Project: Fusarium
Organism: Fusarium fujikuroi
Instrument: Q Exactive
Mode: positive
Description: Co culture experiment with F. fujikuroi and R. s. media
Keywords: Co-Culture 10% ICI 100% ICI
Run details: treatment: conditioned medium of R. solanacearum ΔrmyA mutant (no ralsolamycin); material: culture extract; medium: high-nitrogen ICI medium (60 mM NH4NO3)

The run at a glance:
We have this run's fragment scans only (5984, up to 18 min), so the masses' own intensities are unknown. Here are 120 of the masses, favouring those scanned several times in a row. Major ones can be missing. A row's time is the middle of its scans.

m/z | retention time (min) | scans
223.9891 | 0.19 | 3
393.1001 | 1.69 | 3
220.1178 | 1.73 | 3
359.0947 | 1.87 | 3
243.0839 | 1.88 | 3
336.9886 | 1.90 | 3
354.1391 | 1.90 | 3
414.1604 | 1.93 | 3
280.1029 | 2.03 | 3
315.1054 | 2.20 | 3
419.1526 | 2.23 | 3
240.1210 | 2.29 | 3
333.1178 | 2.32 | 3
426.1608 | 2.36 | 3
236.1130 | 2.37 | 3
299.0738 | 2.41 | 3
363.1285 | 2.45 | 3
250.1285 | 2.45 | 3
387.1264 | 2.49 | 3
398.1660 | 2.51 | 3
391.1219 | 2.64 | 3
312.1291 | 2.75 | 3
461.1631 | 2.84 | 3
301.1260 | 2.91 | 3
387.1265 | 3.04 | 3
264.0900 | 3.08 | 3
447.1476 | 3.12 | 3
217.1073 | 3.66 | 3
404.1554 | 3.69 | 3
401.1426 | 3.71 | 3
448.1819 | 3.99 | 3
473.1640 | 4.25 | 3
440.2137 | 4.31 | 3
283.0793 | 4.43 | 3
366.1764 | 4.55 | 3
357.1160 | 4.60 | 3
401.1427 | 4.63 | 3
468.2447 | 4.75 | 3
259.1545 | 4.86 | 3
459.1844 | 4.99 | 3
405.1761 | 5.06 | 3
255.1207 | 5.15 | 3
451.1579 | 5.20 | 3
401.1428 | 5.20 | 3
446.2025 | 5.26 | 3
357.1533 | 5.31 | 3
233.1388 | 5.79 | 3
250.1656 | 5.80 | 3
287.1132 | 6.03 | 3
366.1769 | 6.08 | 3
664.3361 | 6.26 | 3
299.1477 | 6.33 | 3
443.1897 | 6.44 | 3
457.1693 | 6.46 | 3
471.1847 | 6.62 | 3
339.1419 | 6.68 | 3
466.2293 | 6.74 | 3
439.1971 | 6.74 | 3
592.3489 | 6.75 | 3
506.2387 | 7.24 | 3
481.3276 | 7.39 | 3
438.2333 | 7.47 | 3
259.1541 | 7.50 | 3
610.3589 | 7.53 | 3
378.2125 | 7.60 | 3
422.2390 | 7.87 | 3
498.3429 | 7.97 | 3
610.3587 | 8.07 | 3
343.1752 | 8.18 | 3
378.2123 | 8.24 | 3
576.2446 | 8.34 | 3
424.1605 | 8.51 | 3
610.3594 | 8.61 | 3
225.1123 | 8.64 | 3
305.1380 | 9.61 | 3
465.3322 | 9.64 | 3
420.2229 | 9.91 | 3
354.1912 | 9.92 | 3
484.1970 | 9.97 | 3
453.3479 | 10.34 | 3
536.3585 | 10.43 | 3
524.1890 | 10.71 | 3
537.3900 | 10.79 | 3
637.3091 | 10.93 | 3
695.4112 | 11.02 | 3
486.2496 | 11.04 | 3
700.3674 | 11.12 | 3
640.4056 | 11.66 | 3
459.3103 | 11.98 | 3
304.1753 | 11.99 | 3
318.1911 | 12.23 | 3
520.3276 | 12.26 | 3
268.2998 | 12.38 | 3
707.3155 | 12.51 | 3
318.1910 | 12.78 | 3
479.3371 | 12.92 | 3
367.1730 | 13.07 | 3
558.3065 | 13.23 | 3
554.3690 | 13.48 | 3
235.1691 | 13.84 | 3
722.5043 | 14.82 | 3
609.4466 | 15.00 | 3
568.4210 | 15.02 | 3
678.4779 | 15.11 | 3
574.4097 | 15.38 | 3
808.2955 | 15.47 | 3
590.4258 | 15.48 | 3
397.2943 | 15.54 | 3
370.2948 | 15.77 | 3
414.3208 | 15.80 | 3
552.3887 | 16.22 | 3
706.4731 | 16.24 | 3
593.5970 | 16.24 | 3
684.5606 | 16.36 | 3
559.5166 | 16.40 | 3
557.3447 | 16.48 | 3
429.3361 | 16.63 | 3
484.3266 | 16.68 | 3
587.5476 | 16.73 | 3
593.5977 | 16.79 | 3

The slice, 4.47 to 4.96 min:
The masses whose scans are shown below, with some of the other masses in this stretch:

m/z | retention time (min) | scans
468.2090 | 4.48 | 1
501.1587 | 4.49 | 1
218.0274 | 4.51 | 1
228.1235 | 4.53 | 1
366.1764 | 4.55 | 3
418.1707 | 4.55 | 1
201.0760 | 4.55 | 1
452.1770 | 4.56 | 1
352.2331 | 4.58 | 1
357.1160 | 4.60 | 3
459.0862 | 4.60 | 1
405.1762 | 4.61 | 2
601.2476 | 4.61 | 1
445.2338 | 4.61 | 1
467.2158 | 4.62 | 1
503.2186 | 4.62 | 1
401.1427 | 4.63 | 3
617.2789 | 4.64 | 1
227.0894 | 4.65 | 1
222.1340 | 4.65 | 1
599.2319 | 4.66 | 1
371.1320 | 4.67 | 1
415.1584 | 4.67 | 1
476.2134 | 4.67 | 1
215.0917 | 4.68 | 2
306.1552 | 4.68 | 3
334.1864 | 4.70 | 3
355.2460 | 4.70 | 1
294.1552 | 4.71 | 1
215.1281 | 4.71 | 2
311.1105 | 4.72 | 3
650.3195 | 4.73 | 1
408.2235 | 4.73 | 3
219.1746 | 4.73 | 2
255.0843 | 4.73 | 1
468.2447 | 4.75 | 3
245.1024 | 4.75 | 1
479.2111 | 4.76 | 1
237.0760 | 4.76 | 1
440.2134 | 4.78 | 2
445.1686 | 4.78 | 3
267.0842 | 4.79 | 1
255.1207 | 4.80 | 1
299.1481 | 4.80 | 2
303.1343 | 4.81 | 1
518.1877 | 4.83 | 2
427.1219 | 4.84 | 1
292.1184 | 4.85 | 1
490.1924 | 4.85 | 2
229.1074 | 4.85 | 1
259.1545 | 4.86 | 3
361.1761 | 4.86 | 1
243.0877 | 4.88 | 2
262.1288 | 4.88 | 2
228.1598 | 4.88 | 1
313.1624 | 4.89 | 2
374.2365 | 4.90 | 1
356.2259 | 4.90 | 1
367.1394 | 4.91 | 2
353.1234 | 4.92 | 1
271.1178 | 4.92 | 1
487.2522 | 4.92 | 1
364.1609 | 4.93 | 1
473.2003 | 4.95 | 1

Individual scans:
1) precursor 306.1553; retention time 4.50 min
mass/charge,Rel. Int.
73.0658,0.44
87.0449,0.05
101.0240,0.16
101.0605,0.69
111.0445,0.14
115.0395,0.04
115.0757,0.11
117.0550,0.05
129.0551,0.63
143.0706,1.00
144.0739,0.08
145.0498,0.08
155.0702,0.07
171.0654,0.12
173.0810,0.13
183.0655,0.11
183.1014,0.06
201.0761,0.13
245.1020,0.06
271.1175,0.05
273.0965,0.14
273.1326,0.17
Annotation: Ion formula probably C13H24NO7+. Confidence 0.59.
Assigned peaks: m/z 73.0658 C4H9O+; m/z 87.0449 C4H7O2+; m/z 101.0240 C4H5O3+; m/z 101.0605 C5H9O2+; m/z 111.0445 C6H7O2+ (C7H17NO5 lost); m/z 115.0395 C5H7O3+ (C8H17NO4 lost); m/z 115.0757 C6H11O2+ (C7H13NO5 lost); m/z 117.0550 C5H9O3+ (C8H15NO4 lost); m/z 129.0551 C6H9O3+ (C7H15NO4 lost); m/z 145.0498 C6H9O4+ (C7H15NO3 lost); m/z 155.0702 C8H11O3+ (C5H13NO4 lost); m/z 171.0654 C8H11O4+ (C5H13NO3 lost); m/z 173.0810 C8H13O4+ (C5H11NO3 lost); m/z 183.1014 C10H15O3+ (C3H9NO4 lost); m/z 201.0761 C9H13O5+ (C4H11NO2 lost); m/z 245.1020 C11H17O6+ (C2H7NO lost); m/z 271.1175 C13H19O6+ (H2O + NH3 lost)

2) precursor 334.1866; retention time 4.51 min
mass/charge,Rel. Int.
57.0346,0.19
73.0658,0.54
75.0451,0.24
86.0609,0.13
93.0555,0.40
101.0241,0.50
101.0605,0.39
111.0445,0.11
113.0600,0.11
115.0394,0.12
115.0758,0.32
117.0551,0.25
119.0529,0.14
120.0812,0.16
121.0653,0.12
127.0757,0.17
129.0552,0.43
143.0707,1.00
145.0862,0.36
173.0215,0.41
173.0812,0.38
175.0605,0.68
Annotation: Ion formula probably C15H28NO7+. Confidence 0.64.
Assigned peaks: m/z 57.0346 C3H5O+; m/z 73.0658 C4H9O+; m/z 75.0451 C3H7O2+; m/z 93.0555 C3H9O3+; m/z 101.0241 C4H5O3+; m/z 101.0605 C5H9O2+; m/z 111.0445 C6H7O2+; m/z 113.0600 C6H9O2+; m/z 115.0394 C5H7O3+; m/z 115.0758 C6H11O2+; m/z 117.0551 C5H9O3+; m/z 121.0653 C8H9O+; m/z 127.0757 C7H11O2+; m/z 129.0552 C6H9O3+; m/z 145.0862 C7H13O3+ (C8H15NO4 lost); m/z 173.0812 C8H13O4+ (C7H15NO3 lost); m/z 175.0605 C7H11O5+ (C8H17NO2 lost)

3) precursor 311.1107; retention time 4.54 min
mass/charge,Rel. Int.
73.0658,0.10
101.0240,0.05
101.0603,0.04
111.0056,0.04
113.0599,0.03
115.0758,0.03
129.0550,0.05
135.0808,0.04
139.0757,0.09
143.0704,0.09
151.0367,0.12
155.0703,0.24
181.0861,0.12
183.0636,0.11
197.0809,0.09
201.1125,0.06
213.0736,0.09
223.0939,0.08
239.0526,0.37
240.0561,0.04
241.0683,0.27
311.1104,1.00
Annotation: Ion formula probably C13H20NaO7+. This spectrum alone may not be enough to confirm it. Confidence 0.64.
Assigned peaks: m/z 73.0658 C4H9O+; m/z 101.0240 C4H5O3+; m/z 101.0603 C5H9O2+; m/z 111.0056 C3H4NaO3+; m/z 113.0599 C6H9O2+ (C7H11NaO5 lost); m/z 115.0758 C6H11O2+ (C7H9NaO5 lost); m/z 129.0550 C6H9O3+ (C7H11NaO4 lost); m/z 135.0808 C9H11O+ (C4H9NaO6 lost); m/z 139.0757 C8H11O2+ (C5H9NaO5 lost); m/z 151.0367 C6H8NaO3+ (C7H12O4 lost); m/z 155.0703 C8H11O3+ (C5H9NaO4 lost); m/z 181.0861 C10H13O3+ (C3H7NaO4 lost); m/z 183.0636 C7H12NaO4+ (C6H8O3 lost); m/z 197.0809 C10H13O4+ (C3H7NaO3 lost); m/z 201.1125 C10H17O4+ (C3H3NaO3 lost); m/z 213.0736 C8H14NaO5+ (C5H6O2 lost); m/z 223.0939 C10H16NaO4+ (C3H4O3 lost); m/z 239.0526 C9H12NaO6+ (C4H8O lost); m/z 241.0683 C9H14NaO6+ (C4H6O lost); m/z 311.1104 precursor

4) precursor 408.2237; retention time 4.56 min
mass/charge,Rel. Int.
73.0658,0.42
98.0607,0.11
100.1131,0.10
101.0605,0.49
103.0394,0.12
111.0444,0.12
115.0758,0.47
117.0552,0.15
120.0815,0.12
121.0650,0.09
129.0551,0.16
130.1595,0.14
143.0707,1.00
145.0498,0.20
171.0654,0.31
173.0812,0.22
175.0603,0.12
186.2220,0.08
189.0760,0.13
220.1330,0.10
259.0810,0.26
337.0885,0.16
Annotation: Small ions: 130.1595 C8H20N+, 120.0815 C8H10N+, 117.0552 C5H9O3+, 103.0394 C4H7O3+, 101.0605 C5H9O2+, 100.1131 C6H14N+, 98.0607 C5H8NO+, 73.0658 C4H9O+. Formula candidates: C18H34NO9+ 0.47.

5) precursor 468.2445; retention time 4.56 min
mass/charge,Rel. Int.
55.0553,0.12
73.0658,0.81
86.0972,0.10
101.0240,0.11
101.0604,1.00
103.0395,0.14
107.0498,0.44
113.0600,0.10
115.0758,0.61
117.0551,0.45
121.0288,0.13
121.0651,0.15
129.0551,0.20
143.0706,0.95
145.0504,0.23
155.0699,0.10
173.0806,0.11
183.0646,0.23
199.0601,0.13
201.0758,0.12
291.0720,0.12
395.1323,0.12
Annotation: Formula candidates: C20H38NO11+ 0.58. Assuming C20H38NO11+: fragments: 201.0758 C9H13O5+, 199.0601 C9H11O5+, 173.0806 C8H13O4+, 155.0699 C8H11O3+, 145.0504 C6H9O4+, 129.0551 C6H9O3+, 121.0651 C8H9O+, 121.0288 C7H5O2+, 117.0551 C5H9O3+, 115.0758 C6H11O2+, 113.0600 C6H9O2+, 107.0498 C7H7O+, 103.0395 C4H7O3+, 101.0604 C5H9O2+, 101.0240 C4H5O3+, 73.0658 C4H9O+, 55.0553 C4H7+.

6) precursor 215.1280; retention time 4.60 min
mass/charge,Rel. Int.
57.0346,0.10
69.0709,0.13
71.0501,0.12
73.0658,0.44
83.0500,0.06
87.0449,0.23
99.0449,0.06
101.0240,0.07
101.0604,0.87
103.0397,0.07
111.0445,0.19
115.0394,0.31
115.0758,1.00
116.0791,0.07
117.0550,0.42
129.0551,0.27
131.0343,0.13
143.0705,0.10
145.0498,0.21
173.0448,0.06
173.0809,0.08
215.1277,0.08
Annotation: Ion formula probably C11H19O4+. Confidence 0.53.
Assigned peaks: m/z 57.0346 C3H5O+ (C8H14O3 lost); m/z 69.0709 C5H9+ (C6H10O4 lost); m/z 71.0501 C4H7O+ (C7H12O3 lost); m/z 73.0658 C4H9O+ (C7H10O3 lost); m/z 83.0500 C5H7O+ (C6H12O3 lost); m/z 87.0449 C4H7O2+ (C7H12O2 lost); m/z 99.0449 C5H7O2+ (C6H12O2 lost); m/z 101.0240 C4H5O3+ (C7H14O lost); m/z 101.0604 C5H9O2+ (C6H10O2 lost); m/z 103.0397 C4H7O3+ (C7H12O lost); m/z 111.0445 C6H7O2+ (C5H12O2 lost); m/z 115.0394 C5H7O3+ (C6H12O lost); m/z 115.0758 C6H11O2+ (C5H8O2 lost); m/z 117.0550 C5H9O3+ (C6H10O lost); m/z 129.0551 C6H9O3+ (C5H10O lost); m/z 131.0343 C5H7O4+ (C6H12 lost); m/z 145.0498 C6H9O4+ (C5H10 lost); m/z 173.0809 C8H13O4+ (C3H6 lost); m/z 215.1277 precursor

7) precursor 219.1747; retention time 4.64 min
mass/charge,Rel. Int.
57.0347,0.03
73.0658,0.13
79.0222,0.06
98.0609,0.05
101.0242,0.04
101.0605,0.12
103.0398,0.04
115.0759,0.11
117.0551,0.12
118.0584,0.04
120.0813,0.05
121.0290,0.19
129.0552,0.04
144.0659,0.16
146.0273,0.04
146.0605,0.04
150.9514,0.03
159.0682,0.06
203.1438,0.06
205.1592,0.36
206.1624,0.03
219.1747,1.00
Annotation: Small ions: 73.0658 C4H9O+, 57.0347 C3H5O+.

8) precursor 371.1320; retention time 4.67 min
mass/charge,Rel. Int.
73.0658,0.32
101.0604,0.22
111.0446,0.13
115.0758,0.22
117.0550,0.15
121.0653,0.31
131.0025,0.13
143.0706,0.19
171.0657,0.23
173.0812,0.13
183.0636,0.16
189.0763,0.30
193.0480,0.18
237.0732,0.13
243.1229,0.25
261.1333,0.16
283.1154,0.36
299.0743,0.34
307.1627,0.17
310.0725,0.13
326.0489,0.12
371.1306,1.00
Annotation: Small ions: 117.0550 C5H9O3+, 101.0604 C5H9O2+, 73.0658 C4H9O+.

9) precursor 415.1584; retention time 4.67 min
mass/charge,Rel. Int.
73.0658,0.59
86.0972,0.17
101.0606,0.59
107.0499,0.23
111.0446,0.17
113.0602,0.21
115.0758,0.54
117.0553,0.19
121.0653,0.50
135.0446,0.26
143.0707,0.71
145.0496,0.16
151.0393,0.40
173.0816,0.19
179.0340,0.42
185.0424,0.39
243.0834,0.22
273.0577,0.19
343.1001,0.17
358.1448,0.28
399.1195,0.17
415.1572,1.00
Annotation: Small ions: 117.0553 C5H9O3+, 107.0499 C7H7O+, 101.0606 C5H9O2+, 86.0972 C5H12N+, 73.0658 C4H9O+. Commonly read as 86.0972 (leucine or isoleucine immonium), though other structures fit.

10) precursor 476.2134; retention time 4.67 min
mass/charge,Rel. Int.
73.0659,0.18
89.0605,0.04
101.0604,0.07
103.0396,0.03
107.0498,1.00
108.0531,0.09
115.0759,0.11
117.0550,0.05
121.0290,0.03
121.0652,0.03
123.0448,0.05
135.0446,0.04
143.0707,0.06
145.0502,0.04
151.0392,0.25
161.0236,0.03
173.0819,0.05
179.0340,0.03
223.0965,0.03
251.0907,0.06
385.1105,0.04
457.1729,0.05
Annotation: Ion formula probably C21H34NO11+. Confidence 0.56.
Assigned peaks: m/z 73.0659 C4H9O+; m/z 89.0605 C4H9O2+; m/z 101.0604 C5H9O2+; m/z 107.0498 C7H7O+; m/z 115.0759 C6H11O2+; m/z 117.0550 C5H9O3+; m/z 123.0448 C7H7O2+; m/z 151.0392 C8H7O3+; m/z 173.0819 C8H13O4+

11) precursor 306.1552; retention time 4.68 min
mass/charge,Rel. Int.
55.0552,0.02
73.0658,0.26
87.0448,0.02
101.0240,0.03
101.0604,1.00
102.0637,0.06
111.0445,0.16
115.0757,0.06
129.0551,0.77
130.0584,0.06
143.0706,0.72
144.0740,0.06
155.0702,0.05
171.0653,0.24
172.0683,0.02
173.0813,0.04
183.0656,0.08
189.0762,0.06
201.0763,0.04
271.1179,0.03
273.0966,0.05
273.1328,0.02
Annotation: Ion formula probably C13H24NO7+. Confidence 0.59.
Assigned peaks: m/z 73.0658 C4H9O+; m/z 101.0604 C5H9O2+; m/z 111.0445 C6H7O2+ (C7H17NO5 lost); m/z 115.0757 C6H11O2+ (C7H13NO5 lost); m/z 129.0551 C6H9O3+ (C7H15NO4 lost); m/z 155.0702 C8H11O3+ (C5H13NO4 lost); m/z 171.0653 C8H11O4+ (C5H13NO3 lost); m/z 173.0813 C8H13O4+ (C5H11NO3 lost); m/z 189.0762 C8H13O5+ (C5H11NO2 lost)

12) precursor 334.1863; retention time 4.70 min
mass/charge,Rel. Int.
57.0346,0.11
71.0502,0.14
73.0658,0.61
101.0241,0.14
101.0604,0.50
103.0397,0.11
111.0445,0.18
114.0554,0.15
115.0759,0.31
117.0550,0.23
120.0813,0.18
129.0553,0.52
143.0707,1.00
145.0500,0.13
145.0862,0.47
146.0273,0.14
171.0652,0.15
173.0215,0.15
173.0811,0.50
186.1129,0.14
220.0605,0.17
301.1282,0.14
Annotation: Ion formula probably C15H28NO7+. Confidence 0.64.
Assigned peaks: m/z 57.0346 C3H5O+; m/z 71.0502 C4H7O+; m/z 73.0658 C4H9O+; m/z 101.0241 C4H5O3+; m/z 101.0604 C5H9O2+; m/z 103.0397 C4H7O3+; m/z 111.0445 C6H7O2+; m/z 115.0759 C6H11O2+; m/z 117.0550 C5H9O3+; m/z 129.0553 C6H9O3+; m/z 145.0500 C6H9O4+ (C9H19NO3 lost); m/z 145.0862 C7H13O3+ (C8H15NO4 lost); m/z 171.0652 C8H11O4+ (C7H17NO3 lost); m/z 173.0811 C8H13O4+ (C7H15NO3 lost); m/z 186.1129 C9H16NO3+ (C6H12O4 lost)

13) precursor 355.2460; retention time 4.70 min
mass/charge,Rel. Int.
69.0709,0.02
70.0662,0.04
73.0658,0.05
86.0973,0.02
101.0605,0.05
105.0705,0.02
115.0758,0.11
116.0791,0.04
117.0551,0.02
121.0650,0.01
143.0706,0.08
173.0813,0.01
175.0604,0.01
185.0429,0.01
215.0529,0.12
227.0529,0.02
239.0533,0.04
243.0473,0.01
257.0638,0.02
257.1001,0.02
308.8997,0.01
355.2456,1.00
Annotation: Small ions: 117.0551 C5H9O3+, 105.0705 C8H9+, 101.0605 C5H9O2+, 86.0973 C5H12N+, 73.0658 C4H9O+, 70.0662 C4H8N+, 69.0709 C5H9+. Commonly read as 70.0662 (proline immonium), though other structures fit.

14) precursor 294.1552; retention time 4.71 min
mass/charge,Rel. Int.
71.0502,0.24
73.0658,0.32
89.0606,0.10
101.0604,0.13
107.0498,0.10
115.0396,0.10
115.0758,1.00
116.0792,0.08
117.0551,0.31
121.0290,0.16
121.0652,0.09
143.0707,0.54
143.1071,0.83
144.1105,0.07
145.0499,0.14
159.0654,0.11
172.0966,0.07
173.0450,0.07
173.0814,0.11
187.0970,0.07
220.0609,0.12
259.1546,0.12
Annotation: Ion formula probably C12H24NO7+. Confidence 0.53.
Assigned peaks: m/z 71.0502 C4H7O+; m/z 73.0658 C4H9O+; m/z 89.0606 C4H9O2+; m/z 101.0604 C5H9O2+ (C7H15NO5 lost); m/z 107.0498 C7H7O+; m/z 115.0396 C5H7O3+ (C7H17NO4 lost); m/z 115.0758 C6H11O2+ (C6H13NO5 lost); m/z 117.0551 C5H9O3+ (C7H15NO4 lost); m/z 121.0290 C7H5O2+; m/z 121.0652 C8H9O+; m/z 143.1071 C8H15O2+ (C4H9NO5 lost); m/z 145.0499 C6H9O4+ (C6H15NO3 lost); m/z 159.0654 C7H11O4+ (C5H13NO3 lost); m/z 172.0966 C8H14NO3+ (C4H10O4 lost); m/z 173.0814 C8H13O4+ (C4H11NO3 lost); m/z 187.0970 C9H15O4+ (C3H9NO3 lost)

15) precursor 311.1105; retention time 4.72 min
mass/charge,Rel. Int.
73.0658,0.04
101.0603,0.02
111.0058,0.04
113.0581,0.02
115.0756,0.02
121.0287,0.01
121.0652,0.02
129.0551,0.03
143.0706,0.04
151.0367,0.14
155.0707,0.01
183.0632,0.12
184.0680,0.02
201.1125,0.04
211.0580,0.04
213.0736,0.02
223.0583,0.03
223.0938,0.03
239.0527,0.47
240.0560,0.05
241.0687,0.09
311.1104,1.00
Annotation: Small ions: 101.0603 C5H9O2+, 73.0658 C4H9O+. Formula candidates: C13H20NaO7+ 0.10.

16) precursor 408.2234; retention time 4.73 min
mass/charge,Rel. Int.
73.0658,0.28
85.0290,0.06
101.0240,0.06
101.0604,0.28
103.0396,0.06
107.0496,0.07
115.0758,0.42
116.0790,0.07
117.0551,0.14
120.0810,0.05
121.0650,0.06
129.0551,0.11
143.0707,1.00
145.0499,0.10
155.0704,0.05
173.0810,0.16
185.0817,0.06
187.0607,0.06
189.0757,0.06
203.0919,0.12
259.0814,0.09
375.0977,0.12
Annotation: Formula candidates: C18H34NO9+ 0.52. If right, neutral C18H30O9, [M+NH4]+. Assuming C18H34NO9+: peaks explained: 203.0919 C9H15O5+, 189.0757 C8H13O5+, 187.0607 C8H11O5+, 185.0817 C9H13O4+, 173.0810 C8H13O4+, 155.0704 C8H11O3+, 145.0499 C6H9O4+, 129.0551 C6H9O3+, 121.0650 C8H9O+, 117.0551 C5H9O3+, 115.0758 C6H11O2+, 107.0496 C7H7O+, 103.0396 C4H7O3+, 101.0604 C5H9O2+, 101.0240 C4H5O3+, 85.0290 C4H5O2+, 73.0658 C4H9O+.

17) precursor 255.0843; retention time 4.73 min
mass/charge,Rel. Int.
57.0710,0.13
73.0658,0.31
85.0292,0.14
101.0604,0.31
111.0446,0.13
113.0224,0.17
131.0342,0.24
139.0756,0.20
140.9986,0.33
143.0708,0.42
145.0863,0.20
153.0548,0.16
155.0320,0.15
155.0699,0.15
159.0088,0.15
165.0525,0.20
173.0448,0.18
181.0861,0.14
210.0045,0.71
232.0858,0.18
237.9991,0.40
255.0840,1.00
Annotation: Small ions: 101.0604 C5H9O2+, 85.0292 C4H5O2+, 73.0658 C4H9O+, 57.0710 C4H9+.

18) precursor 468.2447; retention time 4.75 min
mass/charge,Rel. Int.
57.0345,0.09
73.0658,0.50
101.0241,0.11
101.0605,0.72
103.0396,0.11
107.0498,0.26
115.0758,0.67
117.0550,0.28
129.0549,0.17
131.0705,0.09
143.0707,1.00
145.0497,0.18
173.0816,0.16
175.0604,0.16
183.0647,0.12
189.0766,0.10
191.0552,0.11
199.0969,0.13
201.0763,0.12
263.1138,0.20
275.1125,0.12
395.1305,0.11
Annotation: Ion formula probably C21H34N5O7+. This spectrum alone may not be enough to confirm it. Confidence 0.57.
Assigned peaks: m/z 57.0345 C3H5O+; m/z 73.0658 C4H9O+; m/z 101.0241 C4H5O3+; m/z 101.0605 C5H9O2+; m/z 103.0396 C4H7O3+; m/z 107.0498 C7H7O+; m/z 115.0758 C6H11O2+; m/z 117.0550 C5H9O3+; m/z 129.0549 C6H9O3+; m/z 131.0705 C6H11O3+; m/z 145.0497 C6H9O4+; m/z 173.0816 C8H13O4+; m/z 175.0604 C7H11O5+; m/z 189.0766 C8H13O5+; m/z 191.0552 C7H11O6+; m/z 199.0969 C10H15O4+; m/z 201.0763 C9H13O5+; m/z 275.1125 C12H19O7+ (C9H15N5 lost)

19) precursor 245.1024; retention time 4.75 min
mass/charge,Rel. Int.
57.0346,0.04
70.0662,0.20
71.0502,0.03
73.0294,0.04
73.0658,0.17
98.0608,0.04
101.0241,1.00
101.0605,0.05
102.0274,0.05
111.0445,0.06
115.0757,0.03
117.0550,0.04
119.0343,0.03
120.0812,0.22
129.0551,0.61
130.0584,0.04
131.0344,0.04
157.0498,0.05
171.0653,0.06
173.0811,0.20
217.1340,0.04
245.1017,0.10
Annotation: Small ions: 120.0812 C8H10N+, 101.0605 C5H9O2+, 101.0241 C4H5O3+, 73.0658 C4H9O+, 70.0662 C4H8N+. Commonly read as 120.0812 (phenylalanine immonium), 70.0662 (proline immonium), though other structures fit.

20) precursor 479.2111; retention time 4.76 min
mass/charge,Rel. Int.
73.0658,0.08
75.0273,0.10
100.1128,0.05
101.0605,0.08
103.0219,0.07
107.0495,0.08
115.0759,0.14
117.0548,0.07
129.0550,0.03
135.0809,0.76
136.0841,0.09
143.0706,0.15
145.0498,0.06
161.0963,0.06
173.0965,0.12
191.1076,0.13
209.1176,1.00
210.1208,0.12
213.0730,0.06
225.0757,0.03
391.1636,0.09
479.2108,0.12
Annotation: Small ions: 117.0548 C5H9O3+, 101.0605 C5H9O2+, 100.1128 C6H14N+, 73.0658 C4H9O+.

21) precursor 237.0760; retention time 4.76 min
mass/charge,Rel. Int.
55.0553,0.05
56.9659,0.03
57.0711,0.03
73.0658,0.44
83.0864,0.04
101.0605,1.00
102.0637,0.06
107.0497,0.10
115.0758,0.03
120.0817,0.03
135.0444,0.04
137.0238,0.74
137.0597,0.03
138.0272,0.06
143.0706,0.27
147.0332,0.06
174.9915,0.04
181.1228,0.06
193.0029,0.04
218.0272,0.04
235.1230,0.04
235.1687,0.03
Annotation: Ion formula probably C12H13O5+. Confidence 0.71.
Assigned peaks: m/z 55.0553 C4H7+ (C8H6O5 lost); m/z 73.0658 C4H9O+ (C8H4O4 lost); m/z 101.0605 C5H9O2+ (C7H4O3 lost); m/z 107.0497 C7H7O+ (C5H6O4 lost); m/z 135.0444 C8H7O2+ (C4H6O3 lost); m/z 137.0238 C7H5O3+ (C5H8O2 lost)

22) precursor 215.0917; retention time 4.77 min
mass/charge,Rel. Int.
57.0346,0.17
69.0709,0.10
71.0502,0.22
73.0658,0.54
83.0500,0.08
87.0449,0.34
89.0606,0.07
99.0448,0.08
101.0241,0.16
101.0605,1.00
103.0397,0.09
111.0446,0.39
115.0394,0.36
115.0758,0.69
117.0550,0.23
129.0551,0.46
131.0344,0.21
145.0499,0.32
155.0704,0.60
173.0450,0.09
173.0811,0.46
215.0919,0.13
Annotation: Ion formula probably C10H15O5+. Confidence 0.83.
Assigned peaks: m/z 57.0346 C3H5O+ (C7H10O4 lost); m/z 69.0709 C5H9+ (C5H6O5 lost); m/z 71.0502 C4H7O+ (C6H8O4 lost); m/z 73.0658 C4H9O+ (C6H6O4 lost); m/z 83.0500 C5H7O+ (C5H8O4 lost); m/z 87.0449 C4H7O2+ (C6H8O3 lost); m/z 89.0606 C4H9O2+ (C6H6O3 lost); m/z 99.0448 C5H7O2+ (C5H8O3 lost); m/z 101.0241 C4H5O3+ (C6H10O2 lost); m/z 101.0605 C5H9O2+ (C5H6O3 lost); m/z 103.0397 C4H7O3+ (C6H8O2 lost); m/z 111.0446 C6H7O2+ (C4H8O3 lost); m/z 115.0394 C5H7O3+ (C5H8O2 lost); m/z 115.0758 C6H11O2+ (C4H4O3 lost); m/z 117.0550 C5H9O3+ (C5H6O2 lost); m/z 129.0551 C6H9O3+ (C4H6O2 lost); m/z 131.0344 C5H7O4+ (C5H8O lost); m/z 145.0499 C6H9O4+ (C4H6O lost); m/z 155.0704 C8H11O3+ (C2H4O2 lost); m/z 173.0450 C7H9O5+ (C3H6 lost); m/z 173.0811 C8H13O4+ (C2H2O lost); m/z 215.0919 precursor

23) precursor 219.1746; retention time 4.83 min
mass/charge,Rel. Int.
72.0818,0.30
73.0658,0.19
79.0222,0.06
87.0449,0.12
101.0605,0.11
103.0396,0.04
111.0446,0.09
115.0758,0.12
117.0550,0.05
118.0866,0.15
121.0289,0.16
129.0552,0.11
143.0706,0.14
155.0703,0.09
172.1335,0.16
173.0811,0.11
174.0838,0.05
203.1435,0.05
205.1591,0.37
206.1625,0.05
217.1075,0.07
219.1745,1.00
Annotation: Ion formula probably C15H23O+.

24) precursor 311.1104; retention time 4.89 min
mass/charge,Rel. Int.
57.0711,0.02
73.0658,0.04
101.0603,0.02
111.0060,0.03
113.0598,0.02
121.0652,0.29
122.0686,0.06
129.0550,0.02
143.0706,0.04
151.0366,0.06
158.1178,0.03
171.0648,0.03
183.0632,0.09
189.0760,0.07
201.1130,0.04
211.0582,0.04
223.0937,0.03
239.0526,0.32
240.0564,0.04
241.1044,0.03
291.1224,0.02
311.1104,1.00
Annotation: Small ions: 73.0658 C4H9O+, 57.0711 C4H9+. Formula candidates: C13H20NaO7+ 0.18.

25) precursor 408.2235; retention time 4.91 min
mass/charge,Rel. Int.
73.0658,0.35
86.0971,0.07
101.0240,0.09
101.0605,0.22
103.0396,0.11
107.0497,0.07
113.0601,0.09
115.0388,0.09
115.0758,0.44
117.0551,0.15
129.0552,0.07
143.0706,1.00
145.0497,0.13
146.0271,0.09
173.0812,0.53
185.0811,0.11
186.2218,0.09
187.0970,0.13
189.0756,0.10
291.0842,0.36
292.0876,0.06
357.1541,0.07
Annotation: Small ions: 117.0551 C5H9O3+, 115.0388 C5H7O3+, 103.0396 C4H7O3+, 101.0605 C5H9O2+, 101.0240 C4H5O3+, 86.0971 C5H12N+, 73.0658 C4H9O+. Formula candidates: C18H34NO9+ 0.49.

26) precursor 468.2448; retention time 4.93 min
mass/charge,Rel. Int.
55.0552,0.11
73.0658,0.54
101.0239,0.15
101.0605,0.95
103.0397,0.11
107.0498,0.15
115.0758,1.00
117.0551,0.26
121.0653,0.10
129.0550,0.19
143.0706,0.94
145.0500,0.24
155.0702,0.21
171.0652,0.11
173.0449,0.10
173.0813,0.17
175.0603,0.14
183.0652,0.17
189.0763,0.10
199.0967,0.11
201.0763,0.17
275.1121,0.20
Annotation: Small ions: 117.0551 C5H9O3+, 103.0397 C4H7O3+, 101.0605 C5H9O2+, 101.0239 C4H5O3+, 73.0658 C4H9O+, 55.0552 C4H7+. Formula candidates: C20H38NO11+ 0.45.

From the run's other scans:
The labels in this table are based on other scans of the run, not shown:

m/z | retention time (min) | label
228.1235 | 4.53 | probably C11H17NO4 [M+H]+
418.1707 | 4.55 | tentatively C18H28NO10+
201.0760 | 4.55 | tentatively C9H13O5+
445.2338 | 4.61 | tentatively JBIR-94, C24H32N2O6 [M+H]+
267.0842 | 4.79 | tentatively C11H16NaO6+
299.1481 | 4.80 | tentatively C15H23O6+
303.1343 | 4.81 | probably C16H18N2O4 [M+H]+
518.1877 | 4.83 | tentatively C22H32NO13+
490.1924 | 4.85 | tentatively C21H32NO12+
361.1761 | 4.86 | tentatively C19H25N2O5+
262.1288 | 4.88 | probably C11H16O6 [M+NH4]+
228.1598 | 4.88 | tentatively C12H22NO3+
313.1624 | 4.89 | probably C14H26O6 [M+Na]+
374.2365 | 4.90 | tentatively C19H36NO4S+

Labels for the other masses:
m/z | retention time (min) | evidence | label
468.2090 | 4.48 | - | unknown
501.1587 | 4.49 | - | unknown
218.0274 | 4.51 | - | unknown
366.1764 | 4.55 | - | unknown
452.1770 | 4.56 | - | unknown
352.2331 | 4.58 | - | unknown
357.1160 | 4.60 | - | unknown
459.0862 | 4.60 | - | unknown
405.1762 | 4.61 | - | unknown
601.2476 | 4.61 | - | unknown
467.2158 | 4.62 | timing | probably [M+Na]+ of the molecule that gives 445.2338 (tentatively JBIR-94)
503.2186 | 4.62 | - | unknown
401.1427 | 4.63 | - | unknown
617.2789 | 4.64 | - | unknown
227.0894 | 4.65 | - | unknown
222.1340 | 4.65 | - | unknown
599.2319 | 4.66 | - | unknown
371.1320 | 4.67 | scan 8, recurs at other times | unknown (perhaps background, or a peak's tail)
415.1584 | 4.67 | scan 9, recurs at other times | unknown (perhaps background, or a peak's tail)
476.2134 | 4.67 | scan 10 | tentatively C21H34NO11+
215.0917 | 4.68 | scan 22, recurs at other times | tentatively C10H15O5+ (perhaps background, or a peak's tail)
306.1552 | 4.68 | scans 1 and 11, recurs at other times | tentatively C13H24NO7+ (perhaps background, or a peak's tail)
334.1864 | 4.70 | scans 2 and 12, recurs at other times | tentatively C15H28NO7+ (perhaps background, or a peak's tail)
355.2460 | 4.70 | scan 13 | unknown
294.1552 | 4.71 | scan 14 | tentatively C12H24NO7+
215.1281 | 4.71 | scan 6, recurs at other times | tentatively C11H19O4+ (perhaps background, or a peak's tail)
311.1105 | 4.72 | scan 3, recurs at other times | tentatively C13H20NaO7+ (perhaps background, or a peak's tail)
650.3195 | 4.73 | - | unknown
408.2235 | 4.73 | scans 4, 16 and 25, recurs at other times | unknown (perhaps background, or a peak's tail)
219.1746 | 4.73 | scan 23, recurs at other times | tentatively C15H23O+ (perhaps background, or a peak's tail)
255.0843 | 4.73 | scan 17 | unknown
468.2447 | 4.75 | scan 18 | tentatively C21H34N5O7+
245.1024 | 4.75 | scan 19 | unknown
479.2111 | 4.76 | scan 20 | unknown
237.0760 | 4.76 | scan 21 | tentatively C12H13O5+
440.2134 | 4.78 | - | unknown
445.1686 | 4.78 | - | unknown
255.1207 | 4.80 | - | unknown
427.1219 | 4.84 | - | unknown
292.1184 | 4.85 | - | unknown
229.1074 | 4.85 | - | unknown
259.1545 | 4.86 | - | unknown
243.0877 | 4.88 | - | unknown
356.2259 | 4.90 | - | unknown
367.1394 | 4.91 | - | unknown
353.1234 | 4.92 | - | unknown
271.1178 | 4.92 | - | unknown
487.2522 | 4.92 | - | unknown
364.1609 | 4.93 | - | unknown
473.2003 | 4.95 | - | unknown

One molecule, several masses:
- At 4.61 min, 2 masses probably come from one molecule, tentatively JBIR-94 (C24H32N2O6): 445.2338 [M+H]+ and 467.2158 [M+Na]+.